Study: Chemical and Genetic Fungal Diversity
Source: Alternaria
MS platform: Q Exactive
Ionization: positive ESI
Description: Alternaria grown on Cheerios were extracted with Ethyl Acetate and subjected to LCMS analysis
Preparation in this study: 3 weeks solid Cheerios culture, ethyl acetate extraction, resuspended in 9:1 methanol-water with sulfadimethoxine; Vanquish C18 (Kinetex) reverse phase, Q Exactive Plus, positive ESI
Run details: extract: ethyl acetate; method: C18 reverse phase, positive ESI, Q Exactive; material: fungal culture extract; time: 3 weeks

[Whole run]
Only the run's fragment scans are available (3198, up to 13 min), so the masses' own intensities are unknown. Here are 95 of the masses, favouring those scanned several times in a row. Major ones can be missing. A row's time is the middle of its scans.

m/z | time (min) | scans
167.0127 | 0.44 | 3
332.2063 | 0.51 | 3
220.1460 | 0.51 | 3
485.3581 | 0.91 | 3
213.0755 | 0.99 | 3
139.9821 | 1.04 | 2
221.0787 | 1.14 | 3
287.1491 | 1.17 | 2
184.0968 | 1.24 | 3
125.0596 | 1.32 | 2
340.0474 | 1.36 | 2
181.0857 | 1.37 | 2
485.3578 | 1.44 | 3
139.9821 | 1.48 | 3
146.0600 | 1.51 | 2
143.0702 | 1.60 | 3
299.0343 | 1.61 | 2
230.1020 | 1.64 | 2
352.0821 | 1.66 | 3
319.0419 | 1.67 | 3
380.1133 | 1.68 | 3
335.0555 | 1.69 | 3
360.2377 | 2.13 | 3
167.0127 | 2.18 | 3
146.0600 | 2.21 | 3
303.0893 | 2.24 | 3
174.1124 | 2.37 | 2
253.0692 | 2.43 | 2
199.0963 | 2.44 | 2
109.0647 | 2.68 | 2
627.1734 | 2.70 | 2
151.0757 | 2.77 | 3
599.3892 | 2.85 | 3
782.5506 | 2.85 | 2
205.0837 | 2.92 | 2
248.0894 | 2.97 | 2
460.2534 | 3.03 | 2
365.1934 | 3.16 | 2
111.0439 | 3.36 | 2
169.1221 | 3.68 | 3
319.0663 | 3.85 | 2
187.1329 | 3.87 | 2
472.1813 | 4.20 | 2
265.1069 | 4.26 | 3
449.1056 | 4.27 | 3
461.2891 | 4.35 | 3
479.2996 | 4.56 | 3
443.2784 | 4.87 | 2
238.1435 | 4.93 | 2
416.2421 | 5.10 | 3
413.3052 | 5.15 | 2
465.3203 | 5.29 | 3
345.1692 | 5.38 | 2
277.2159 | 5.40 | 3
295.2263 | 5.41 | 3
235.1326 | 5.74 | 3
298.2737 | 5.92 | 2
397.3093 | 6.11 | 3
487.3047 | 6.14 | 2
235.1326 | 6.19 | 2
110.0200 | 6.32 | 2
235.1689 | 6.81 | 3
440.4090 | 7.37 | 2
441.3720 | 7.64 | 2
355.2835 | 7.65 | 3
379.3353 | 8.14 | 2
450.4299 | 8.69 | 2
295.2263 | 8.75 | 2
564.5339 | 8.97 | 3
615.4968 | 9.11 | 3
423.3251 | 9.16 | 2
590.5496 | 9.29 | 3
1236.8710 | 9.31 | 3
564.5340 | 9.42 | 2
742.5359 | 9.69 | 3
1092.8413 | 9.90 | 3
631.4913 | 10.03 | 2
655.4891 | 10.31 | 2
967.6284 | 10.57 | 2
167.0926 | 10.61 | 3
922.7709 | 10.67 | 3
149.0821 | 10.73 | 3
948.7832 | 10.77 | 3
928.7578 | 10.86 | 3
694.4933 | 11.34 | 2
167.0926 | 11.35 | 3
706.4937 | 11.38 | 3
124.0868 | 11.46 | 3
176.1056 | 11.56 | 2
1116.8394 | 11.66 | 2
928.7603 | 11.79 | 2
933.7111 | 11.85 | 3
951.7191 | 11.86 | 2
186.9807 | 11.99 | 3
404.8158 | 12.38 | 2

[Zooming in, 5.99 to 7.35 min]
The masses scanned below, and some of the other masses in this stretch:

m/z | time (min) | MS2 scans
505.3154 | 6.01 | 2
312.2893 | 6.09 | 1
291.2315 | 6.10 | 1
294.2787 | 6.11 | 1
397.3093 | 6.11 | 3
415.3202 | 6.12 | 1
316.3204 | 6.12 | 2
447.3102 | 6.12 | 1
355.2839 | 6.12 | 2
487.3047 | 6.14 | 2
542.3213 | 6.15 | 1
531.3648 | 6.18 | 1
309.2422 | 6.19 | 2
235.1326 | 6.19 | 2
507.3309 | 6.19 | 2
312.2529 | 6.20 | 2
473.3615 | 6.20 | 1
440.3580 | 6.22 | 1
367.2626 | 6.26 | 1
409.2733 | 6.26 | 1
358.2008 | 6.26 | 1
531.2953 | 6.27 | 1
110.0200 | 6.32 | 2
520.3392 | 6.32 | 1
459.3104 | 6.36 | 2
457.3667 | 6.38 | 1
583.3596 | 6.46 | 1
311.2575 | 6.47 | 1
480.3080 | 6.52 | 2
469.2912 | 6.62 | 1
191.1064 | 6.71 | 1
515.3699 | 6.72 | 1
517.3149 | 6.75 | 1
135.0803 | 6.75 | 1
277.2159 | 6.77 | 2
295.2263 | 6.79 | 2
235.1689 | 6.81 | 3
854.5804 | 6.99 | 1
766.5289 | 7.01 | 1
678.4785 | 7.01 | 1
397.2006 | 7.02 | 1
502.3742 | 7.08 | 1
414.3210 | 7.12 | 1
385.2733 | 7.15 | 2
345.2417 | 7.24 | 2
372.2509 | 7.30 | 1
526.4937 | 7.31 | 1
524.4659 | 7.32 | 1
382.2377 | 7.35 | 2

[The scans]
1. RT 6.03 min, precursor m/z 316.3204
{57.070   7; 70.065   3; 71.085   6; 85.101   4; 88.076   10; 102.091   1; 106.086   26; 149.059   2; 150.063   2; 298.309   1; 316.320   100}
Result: Composition C19H42NO2+; not identified further.
Fragment ions:
57.070 = C4H9+
71.085 = C5H11+
85.101 = C6H13+
316.320 = C19H42NO2+ precursor

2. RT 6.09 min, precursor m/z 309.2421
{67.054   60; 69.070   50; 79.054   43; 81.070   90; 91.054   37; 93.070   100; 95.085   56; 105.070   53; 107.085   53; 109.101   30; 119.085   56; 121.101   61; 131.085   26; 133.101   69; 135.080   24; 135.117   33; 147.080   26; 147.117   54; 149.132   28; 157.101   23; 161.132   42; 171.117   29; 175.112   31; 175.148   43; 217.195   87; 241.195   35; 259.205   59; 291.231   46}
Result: Composition C19H33O3+; not identified further.
Fragment ions:
67.054 = C5H7+
69.070 = C5H9+
79.054 = C6H7+
81.070 = C6H9+
91.054 = C7H7+
93.070 = C7H9+
95.085 = C7H11+
105.070 = C8H9+
107.085 = C8H11+
109.101 = C8H13+
119.085 = C9H11+
121.101 = C9H13+
131.085 = C10H11+
133.101 = C10H13+
135.080 = C9H11O+
135.117 = C10H15+
147.080 = C10H11O+
147.117 = C11H15+
149.132 = C11H17+
157.101 = C12H13+
161.132 = C12H17+
175.148 = C13H19+
217.195 = C16H25+ (C3H8O3 lost)
241.195 = C18H25+
259.205 = C18H27O+
291.231 = C19H31O2+ (H2O lost)

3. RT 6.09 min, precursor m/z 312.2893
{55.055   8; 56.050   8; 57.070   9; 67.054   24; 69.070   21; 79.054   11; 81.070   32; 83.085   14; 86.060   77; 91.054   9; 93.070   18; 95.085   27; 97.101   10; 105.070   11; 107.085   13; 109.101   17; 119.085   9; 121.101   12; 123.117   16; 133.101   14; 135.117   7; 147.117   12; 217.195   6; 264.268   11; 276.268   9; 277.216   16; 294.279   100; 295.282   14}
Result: Tentatively the lipid SPB 19:2;O2 (C19H37NO2, [M+H]+).
Fragment ions:
55.055 = C4H7+
56.050 = C3H6N+
57.070 = C4H9+
67.054 = C5H7+
69.070 = C5H9+
79.054 = C6H7+
81.070 = C6H9+
83.085 = C6H11+
86.060 = C4H8NO+
91.054 = C7H7+
93.070 = C7H9+
95.085 = C7H11+
97.101 = C7H13+
105.070 = C8H9+
107.085 = C8H11+
109.101 = C8H13+
119.085 = C9H11+
121.101 = C9H13+
123.117 = C9H15+
133.101 = C10H13+
135.117 = C10H15+
147.117 = C11H15+
217.195 = C16H25+
264.268 = C18H34N+ (CH4O2 lost)
276.268 = C19H34N+ (2 H2O lost)
294.279 = C19H36NO+ (H2O lost)

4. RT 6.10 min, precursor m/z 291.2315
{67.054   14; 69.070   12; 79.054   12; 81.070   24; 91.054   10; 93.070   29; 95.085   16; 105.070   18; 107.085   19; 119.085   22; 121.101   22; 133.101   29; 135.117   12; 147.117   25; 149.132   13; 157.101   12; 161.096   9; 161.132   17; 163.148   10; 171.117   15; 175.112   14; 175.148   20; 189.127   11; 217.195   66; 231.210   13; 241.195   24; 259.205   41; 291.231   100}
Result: Composition C19H31O2+; not identified further.
Fragment ions:
67.054 = C5H7+
69.070 = C5H9+
79.054 = C6H7+
81.070 = C6H9+
91.054 = C7H7+
93.070 = C7H9+
95.085 = C7H11+
105.070 = C8H9+
107.085 = C8H11+
119.085 = C9H11+
121.101 = C9H13+
133.101 = C10H13+
135.117 = C10H15+
147.117 = C11H15+
149.132 = C11H17+
157.101 = C12H13+
161.096 = C11H13O+
161.132 = C12H17+
163.148 = C12H19+
175.112 = C12H15O+
175.148 = C13H19+
189.127 = C13H17O+
217.195 = C16H25+ (C3H6O2 lost)
231.210 = C17H27+ (C2H4O2 lost)
241.195 = C18H25+
259.205 = C18H27O+ (CH4O lost)
291.231 = C19H31O2+ precursor

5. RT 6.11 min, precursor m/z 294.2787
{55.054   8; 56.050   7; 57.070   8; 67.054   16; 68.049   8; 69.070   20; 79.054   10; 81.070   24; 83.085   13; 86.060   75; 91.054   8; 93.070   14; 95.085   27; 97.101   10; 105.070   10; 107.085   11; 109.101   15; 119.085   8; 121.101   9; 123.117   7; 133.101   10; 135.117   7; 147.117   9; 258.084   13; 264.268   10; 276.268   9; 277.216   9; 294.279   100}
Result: Elutes with scan 3, and together they fit one molecule, C19H37NO2, as [M+H]+ there and [M+H-H2O]+ here. The ion is then C19H36NO+.
Fragment ions:
55.054 = C4H7+
56.050 = C3H6N+
57.070 = C4H9+
67.054 = C5H7+
68.049 = C4H6N+
69.070 = C5H9+
79.054 = C6H7+
81.070 = C6H9+
83.085 = C6H11+
86.060 = C4H8NO+
91.054 = C7H7+
93.070 = C7H9+
95.085 = C7H11+
97.101 = C7H13+
105.070 = C8H9+
107.085 = C8H11+
109.101 = C8H13+
119.085 = C9H11+
121.101 = C9H13+
123.117 = C9H15+
133.101 = C10H13+
135.117 = C10H15+
147.117 = C11H15+
264.268 = C18H34N+ (CH2O lost)
276.268 = C19H34N+ (H2O lost)
294.279 = C19H36NO+ precursor

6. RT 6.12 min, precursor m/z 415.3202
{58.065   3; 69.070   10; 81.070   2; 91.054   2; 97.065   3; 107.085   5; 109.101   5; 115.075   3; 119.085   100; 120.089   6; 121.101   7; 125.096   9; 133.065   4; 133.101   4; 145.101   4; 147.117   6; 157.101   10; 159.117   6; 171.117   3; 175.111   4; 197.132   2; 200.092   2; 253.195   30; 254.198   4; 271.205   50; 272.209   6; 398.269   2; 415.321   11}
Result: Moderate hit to diosgenin, CC1CCC2(OC1)OC1CC3C4CC=C5CC(O)CCC5(C)C4CCC3(C)C1C2C; C27H42O3 as [M+H]+. The formula is firmer than the structure. Belongs to Lipids and lipid-like molecules / Prenol lipids.
Fragment ions:
81.070 = C6H9+
91.054 = C7H7+
107.085 = C8H11+
109.101 = C8H13+
119.085 = C9H11+
121.101 = C9H13+
133.101 = C10H13+
145.101 = C11H13+
147.117 = C11H15+
157.101 = C12H13+
159.117 = C12H15+
171.117 = C13H15+
175.111 = C12H15O+
197.132 = C15H17+
253.195 = C19H25+
271.205 = C19H27O+
415.321 = C27H43O3+ precursor

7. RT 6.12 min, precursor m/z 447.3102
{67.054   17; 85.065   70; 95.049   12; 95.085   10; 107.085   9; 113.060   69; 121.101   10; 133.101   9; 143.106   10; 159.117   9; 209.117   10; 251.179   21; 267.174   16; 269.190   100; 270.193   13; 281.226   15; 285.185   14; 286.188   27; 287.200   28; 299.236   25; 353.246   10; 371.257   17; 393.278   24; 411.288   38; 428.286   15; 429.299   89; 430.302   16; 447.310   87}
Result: Composition C27H43O5+; not identified further. Likely class: Steroids and steroid derivatives.
Fragment ions:
67.054 = C5H7+
85.065 = C5H9O+
95.049 = C6H7O+
95.085 = C7H11+
107.085 = C8H11+
113.060 = C6H9O2+
121.101 = C9H13+
133.101 = C10H13+
143.106 = C8H15O2+
159.117 = C12H15+
209.117 = C12H17O3+
269.190 = C19H25O+
281.226 = C21H29+
285.185 = C19H25O2+
287.200 = C19H27O2+
299.236 = C21H31O+
353.246 = C24H33O2+
371.257 = C24H35O3+ (C3H8O2 lost)
393.278 = C27H37O2+ (3 H2O lost)
411.288 = C27H39O3+ (2 H2O lost)
429.299 = C27H41O4+ (H2O lost)
447.310 = C27H43O5+ precursor

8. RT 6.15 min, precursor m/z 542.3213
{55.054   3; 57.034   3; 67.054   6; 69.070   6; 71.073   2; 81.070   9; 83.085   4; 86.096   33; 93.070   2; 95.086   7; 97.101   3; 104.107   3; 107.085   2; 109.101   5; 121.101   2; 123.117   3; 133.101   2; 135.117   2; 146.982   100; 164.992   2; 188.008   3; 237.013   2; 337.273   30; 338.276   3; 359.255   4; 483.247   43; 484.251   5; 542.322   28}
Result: Likely formula C26H50NO7P ([M+Na]+, ion C26H50NNaO7P+). Likely class: Glycerophospholipids.
Fragment ions:
67.054 = C5H7+
69.070 = C5H9+
81.070 = C6H9+
83.085 = C6H11+
86.096 = C5H12N+
95.086 = C7H11+
109.101 = C8H13+
146.982 = C2H5NaO4P+
337.273 = C21H37O3+
359.255 = C21H36NaO3+
483.247 = C23H41NaO7P+ (C3H9N lost)
542.322 = C26H50NNaO7P+ precursor

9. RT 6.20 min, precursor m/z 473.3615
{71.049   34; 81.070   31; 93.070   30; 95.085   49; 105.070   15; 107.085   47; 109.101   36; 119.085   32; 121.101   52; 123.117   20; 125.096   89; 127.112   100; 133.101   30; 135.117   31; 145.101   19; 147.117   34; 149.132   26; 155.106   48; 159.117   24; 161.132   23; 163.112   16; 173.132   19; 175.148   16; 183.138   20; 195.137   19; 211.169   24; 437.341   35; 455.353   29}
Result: Composition C30H49O4+; not identified further.
Fragment ions:
71.049 = C4H7O+
81.070 = C6H9+
93.070 = C7H9+
95.085 = C7H11+
105.070 = C8H9+
107.085 = C8H11+
109.101 = C8H13+
119.085 = C9H11+
121.101 = C9H13+
123.117 = C9H15+
125.096 = C8H13O+
127.112 = C8H15O+
133.101 = C10H13+
135.117 = C10H15+
145.101 = C11H13+
147.117 = C11H15+
149.132 = C11H17+
155.106 = C9H15O2+
159.117 = C12H15+
161.132 = C12H17+
163.112 = C11H15O+
173.132 = C13H17+
175.148 = C13H19+
183.138 = C11H19O2+
195.137 = C12H19O2+
211.169 = C13H23O2+
437.341 = C30H45O2+ (2 H2O lost)
455.353 = C30H47O3+ (H2O lost)

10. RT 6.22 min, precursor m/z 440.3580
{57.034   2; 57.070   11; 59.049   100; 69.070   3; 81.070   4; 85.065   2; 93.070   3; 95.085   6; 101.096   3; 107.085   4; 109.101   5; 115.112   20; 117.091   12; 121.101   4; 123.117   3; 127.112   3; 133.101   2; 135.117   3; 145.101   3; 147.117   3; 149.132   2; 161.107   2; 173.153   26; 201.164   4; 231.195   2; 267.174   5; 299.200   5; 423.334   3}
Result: Likely formula C22H46O7 ([M+NH4]+, ion C22H50NO7+). Likely class: Organooxygen compounds.
Fragment ions:
57.070 = C4H9+
59.049 = C3H7O+
81.070 = C6H9+
95.085 = C7H11+
109.101 = C8H13+
115.112 = C7H15O+
117.091 = C6H13O2+
121.101 = C9H13+
173.153 = C10H21O2+
Ranked candidates for C22H46O7 [M+NH4]+:
CCCCOCC(C)OCC(C)OCC(C)OCC(C)OCC(C)OCC(C)O 0.44
CCCCOC(C)COC(C)COC(C)COC(C)COC(C)COC(C)CO 0.14
CC(C)COC(C)COC(C)COC(C)COC(C)COC(C)COC(C)CO 0.05
something else 0.37

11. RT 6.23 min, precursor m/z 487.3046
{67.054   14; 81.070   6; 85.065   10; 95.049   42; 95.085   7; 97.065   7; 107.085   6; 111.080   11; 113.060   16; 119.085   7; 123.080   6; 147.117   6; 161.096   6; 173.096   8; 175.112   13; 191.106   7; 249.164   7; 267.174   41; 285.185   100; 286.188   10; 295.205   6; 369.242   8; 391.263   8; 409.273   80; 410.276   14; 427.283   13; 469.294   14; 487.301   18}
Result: Composition C29H43O6+; not identified further.
Fragment ions:
67.054 = C5H7+
81.070 = C6H9+
85.065 = C5H9O+
95.049 = C6H7O+
95.085 = C7H11+
97.065 = C6H9O+
107.085 = C8H11+
111.080 = C7H11O+
113.060 = C6H9O2+
119.085 = C9H11+
123.080 = C8H11O+
147.117 = C11H15+
161.096 = C11H13O+
173.096 = C12H13O+
175.112 = C12H15O+
191.106 = C12H15O2+
249.164 = C19H21+
267.174 = C19H23O+
285.185 = C19H25O2+
295.205 = C21H27O+
369.242 = C24H33O3+
391.263 = C27H35O2+
409.273 = C27H37O3+ (C2H6O3 lost)
427.283 = C27H39O4+ (C2H4O2 lost)
469.294 = C29H41O5+ (H2O lost)
487.301 = C29H43O6+ precursor

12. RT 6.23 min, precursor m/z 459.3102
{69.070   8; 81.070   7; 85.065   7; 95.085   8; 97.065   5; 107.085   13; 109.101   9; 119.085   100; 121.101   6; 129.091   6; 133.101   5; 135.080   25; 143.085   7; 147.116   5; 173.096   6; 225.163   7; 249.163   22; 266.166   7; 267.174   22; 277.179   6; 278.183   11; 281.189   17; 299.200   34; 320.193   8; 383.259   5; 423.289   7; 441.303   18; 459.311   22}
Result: Ion formula probably C28H43O5+.
Fragment ions:
69.070 = C5H9+
81.070 = C6H9+
85.065 = C5H9O+
95.085 = C7H11+
97.065 = C6H9O+
107.085 = C8H11+
109.101 = C8H13+
119.085 = C9H11+
121.101 = C9H13+
129.091 = C7H13O2+
133.101 = C10H13+
135.080 = C9H11O+
143.085 = C11H11+
147.116 = C11H15+
173.096 = C12H13O+
225.163 = C17H21+
249.163 = C19H21+
267.174 = C19H23O+
277.179 = C17H25O3+
281.189 = C20H25O+
299.200 = C20H27O2+
383.259 = C25H35O3+ (C3H8O2 lost)
423.289 = C28H39O3+ (2 H2O lost)
459.311 = C28H43O5+ precursor

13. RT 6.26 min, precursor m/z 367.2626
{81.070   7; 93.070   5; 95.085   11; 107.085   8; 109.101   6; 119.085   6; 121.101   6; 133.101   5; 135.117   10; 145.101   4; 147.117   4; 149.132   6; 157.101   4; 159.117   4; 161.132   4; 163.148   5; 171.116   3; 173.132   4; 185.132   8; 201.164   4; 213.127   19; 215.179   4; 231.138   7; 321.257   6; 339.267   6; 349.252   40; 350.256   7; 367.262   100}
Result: Composition C25H35O2+; not identified further. Likely class: Prenol lipids.
Fragment ions:
81.070 = C6H9+
93.070 = C7H9+
95.085 = C7H11+
107.085 = C8H11+
109.101 = C8H13+
119.085 = C9H11+
121.101 = C9H13+
133.101 = C10H13+
135.117 = C10H15+
145.101 = C11H13+
147.117 = C11H15+
149.132 = C11H17+
157.101 = C12H13+
159.117 = C12H15+
161.132 = C12H17+
163.148 = C12H19+
171.116 = C13H15+
173.132 = C13H17+
185.132 = C14H17+
201.164 = C15H21+
213.127 = C15H17O+
215.179 = C16H23+
231.138 = C15H19O2+
321.257 = C24H33+ (CH2O2 lost)
339.267 = C24H35O+ (CO lost)
349.252 = C25H33O+ (H2O lost)
367.262 = C25H35O2+ precursor

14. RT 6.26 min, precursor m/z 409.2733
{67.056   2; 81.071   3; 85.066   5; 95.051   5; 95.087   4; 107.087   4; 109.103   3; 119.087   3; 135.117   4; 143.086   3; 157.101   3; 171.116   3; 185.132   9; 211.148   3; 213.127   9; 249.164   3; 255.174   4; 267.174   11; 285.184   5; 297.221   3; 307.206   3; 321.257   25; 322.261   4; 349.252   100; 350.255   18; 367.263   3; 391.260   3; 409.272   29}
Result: Composition C27H37O3+; not identified further.
Fragment ions:
185.132 = C14H17+
213.127 = C15H17O+
267.174 = C19H23O+
285.184 = C19H25O2+
321.257 = C24H33+ (C3H4O3 lost)
349.252 = C25H33O+ (C2H4O2 lost)
409.272 = C27H37O3+ precursor

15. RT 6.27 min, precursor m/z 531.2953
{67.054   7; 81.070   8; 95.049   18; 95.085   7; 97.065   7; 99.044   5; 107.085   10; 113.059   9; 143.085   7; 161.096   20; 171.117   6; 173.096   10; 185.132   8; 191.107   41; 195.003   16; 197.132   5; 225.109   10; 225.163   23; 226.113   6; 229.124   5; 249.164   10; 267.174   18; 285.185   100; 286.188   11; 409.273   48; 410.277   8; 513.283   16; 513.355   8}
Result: Composition C30H43O8+; not identified further.
Fragment ions:
67.054 = C5H7+
81.070 = C6H9+
95.049 = C6H7O+
95.085 = C7H11+
97.065 = C6H9O+
99.044 = C5H7O2+
107.085 = C8H11+
113.059 = C6H9O2+
143.085 = C11H11+
161.096 = C11H13O+
171.117 = C13H15+
173.096 = C12H13O+
185.132 = C14H17+
191.107 = C12H15O2+
197.132 = C15H17+
225.163 = C17H21+
249.164 = C19H21+
267.174 = C19H23O+
285.185 = C19H25O2+
409.273 = C27H37O3+
513.283 = C30H41O7+ (H2O lost)

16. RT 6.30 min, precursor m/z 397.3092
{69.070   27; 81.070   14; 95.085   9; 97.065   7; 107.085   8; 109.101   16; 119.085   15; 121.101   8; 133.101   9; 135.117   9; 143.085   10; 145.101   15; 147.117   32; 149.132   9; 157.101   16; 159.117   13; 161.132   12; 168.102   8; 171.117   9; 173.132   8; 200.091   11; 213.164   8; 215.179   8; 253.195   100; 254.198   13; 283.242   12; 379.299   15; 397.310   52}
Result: Elutes with scan 6, and together they fit one molecule, C27H42O3, as [M+H]+ there and [M+H-H2O]+ here. That would make the ion C27H41O2+.
Fragment ions:
69.070 = C5H9+
81.070 = C6H9+
95.085 = C7H11+
97.065 = C6H9O+
107.085 = C8H11+
109.101 = C8H13+
119.085 = C9H11+
121.101 = C9H13+
133.101 = C10H13+
135.117 = C10H15+
143.085 = C11H11+
145.101 = C11H13+
147.117 = C11H15+
149.132 = C11H17+
157.101 = C12H13+
159.117 = C12H15+
161.132 = C12H17+
171.117 = C13H15+
173.132 = C13H17+
213.164 = C16H21+
215.179 = C16H23+
253.195 = C19H25+
283.242 = C21H31+
379.299 = C27H39O+ (H2O lost)
397.310 = C27H41O2+ precursor

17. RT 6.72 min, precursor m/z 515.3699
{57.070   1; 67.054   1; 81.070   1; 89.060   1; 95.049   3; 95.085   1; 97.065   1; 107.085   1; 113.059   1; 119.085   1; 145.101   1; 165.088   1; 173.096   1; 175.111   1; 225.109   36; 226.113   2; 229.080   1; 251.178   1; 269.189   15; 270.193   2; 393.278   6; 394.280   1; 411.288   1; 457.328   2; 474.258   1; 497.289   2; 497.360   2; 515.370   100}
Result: Likely formula C30H52O5 ([M+Na]+, ion C30H52NaO5+).
Fragment ions:
95.049 = C6H7O+
225.109 = C10H18NaO4+
269.189 = C19H25O+
457.328 = C27H46NaO4+ (C3H6O lost)
497.360 = C30H50NaO4+ (H2O lost)
515.370 = C30H52NaO5+ precursor

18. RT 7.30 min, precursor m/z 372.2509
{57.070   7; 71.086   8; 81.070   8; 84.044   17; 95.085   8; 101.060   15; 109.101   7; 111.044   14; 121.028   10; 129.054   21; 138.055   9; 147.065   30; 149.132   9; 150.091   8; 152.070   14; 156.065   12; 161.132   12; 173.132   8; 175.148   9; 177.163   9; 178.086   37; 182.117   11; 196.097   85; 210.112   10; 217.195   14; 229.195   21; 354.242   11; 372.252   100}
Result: Likely formula C23H33NO3 ([M+H]+, ion C23H34NO3+).
Fragment ions:
57.070 = C4H9+
71.086 = C5H11+
81.070 = C6H9+
84.044 = C4H6NO+
95.085 = C7H11+
101.060 = C5H9O2+
109.101 = C8H13+
111.044 = C6H7O2+
121.028 = C7H5O2+
129.054 = C6H9O3+
138.055 = C7H8NO2+
149.132 = C11H17+
150.091 = C9H12NO+
152.070 = C8H10NO2+
156.065 = C7H10NO3+
161.132 = C12H17+
173.132 = C13H17+
175.148 = C13H19+
177.163 = C13H21+
178.086 = C10H12NO2+
182.117 = C10H16NO2+
196.097 = C10H14NO3+
210.112 = C11H16NO3+
217.195 = C16H25+
229.195 = C17H25+
354.242 = C23H32NO2+ (H2O lost)
372.252 = C23H34NO3+ precursor

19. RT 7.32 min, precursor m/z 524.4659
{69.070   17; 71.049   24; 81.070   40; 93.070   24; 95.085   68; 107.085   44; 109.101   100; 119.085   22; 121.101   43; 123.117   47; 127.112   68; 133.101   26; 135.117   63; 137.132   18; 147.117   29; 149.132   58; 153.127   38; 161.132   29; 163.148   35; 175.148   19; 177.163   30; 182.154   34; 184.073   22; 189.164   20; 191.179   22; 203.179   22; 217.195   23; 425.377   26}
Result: Ion formula probably C32H62NO4+.
Fragment ions:
69.070 = C5H9+
71.049 = C4H7O+
81.070 = C6H9+
93.070 = C7H9+
95.085 = C7H11+
107.085 = C8H11+
109.101 = C8H13+
119.085 = C9H11+
121.101 = C9H13+
123.117 = C9H15+
127.112 = C8H15O+
133.101 = C10H13+
135.117 = C10H15+
137.132 = C10H17+
147.117 = C11H15+
149.132 = C11H17+
153.127 = C10H17O+
161.132 = C12H17+
163.148 = C12H19+
175.148 = C13H19+
177.163 = C13H21+
182.154 = C11H20NO+
189.164 = C14H21+
191.179 = C14H23+
203.179 = C15H23+
217.195 = C16H25+
425.377 = C30H49O+

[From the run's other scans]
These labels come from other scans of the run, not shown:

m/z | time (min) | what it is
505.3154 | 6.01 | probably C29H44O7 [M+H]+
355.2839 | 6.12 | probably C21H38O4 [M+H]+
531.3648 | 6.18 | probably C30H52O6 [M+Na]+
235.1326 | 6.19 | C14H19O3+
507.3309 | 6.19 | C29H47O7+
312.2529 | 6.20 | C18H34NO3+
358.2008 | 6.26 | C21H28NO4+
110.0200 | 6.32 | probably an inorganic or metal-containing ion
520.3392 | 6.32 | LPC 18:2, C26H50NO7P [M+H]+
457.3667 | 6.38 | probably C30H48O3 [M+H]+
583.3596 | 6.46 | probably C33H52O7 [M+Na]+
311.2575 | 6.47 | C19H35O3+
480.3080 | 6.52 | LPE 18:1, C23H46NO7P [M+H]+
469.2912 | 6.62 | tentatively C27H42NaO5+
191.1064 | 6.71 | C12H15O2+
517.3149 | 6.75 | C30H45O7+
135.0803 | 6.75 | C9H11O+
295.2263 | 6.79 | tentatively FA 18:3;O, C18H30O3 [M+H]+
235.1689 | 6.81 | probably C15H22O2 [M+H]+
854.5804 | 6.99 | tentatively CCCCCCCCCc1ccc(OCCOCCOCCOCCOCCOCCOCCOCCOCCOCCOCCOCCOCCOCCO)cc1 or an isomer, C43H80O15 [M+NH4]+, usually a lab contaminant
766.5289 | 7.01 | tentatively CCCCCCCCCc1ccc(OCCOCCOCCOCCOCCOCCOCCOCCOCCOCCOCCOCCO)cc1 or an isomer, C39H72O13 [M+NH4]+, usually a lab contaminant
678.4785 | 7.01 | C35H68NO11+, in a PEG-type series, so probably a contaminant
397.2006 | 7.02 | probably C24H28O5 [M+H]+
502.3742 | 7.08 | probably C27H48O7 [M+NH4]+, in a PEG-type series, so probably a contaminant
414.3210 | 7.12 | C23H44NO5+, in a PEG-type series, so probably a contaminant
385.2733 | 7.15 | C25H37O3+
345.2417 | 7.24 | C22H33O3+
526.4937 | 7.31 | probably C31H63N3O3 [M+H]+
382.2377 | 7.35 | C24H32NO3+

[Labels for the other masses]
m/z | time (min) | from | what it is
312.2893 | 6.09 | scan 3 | tentatively SPB 19:2;O2, C19H37NO2 [M+H]+
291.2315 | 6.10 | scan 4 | C19H31O2+
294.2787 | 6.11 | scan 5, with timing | probably [M+H-H2O]+ of the molecule that gives 312.2893 (tentatively SPB 19:2;O2)
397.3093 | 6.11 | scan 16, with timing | probably [M+H-H2O]+ of the molecule that gives 415.3202 (tentatively diosgenin or an isomer)
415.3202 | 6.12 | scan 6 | tentatively diosgenin or an isomer, C27H42O3 [M+H]+
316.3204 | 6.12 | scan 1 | C19H42NO2+
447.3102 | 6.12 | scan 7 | C27H43O5+
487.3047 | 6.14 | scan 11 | C29H43O6+
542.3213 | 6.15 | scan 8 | probably C26H50NO7P [M+Na]+
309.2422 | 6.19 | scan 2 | C19H33O3+
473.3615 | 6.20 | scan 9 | C30H49O4+
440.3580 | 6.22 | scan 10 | probably C22H46O7 [M+NH4]+
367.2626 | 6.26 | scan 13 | C25H35O2+
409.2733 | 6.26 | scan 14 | C27H37O3+
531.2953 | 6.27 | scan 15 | C30H43O8+
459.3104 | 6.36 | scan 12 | tentatively C28H43O5+
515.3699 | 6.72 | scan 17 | probably C30H52O5 [M+Na]+
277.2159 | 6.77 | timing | probably [M+H-H2O]+ of the molecule that gives 295.2263 (tentatively FA 18:3;O)
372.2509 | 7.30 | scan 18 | probably C23H33NO3 [M+H]+
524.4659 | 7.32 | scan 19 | tentatively C32H62NO4+

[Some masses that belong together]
- At 6.09 min, 2 masses probably come from one molecule, tentatively SPB 19:2;O2 (C19H37NO2): 312.2893 [M+H]+ and 294.2787 [M+H-H2O]+.
- At 6.12 min, 2 masses probably come from one molecule, tentatively diosgenin or an isomer (C27H42O3): 415.3202 [M+H]+ and 397.3093 [M+H-H2O]+.
- At 6.79 min, 2 masses probably come from one molecule, tentatively FA 18:3;O (C18H30O3): 295.2263 [M+H]+ and 277.2159 [M+H-H2O]+.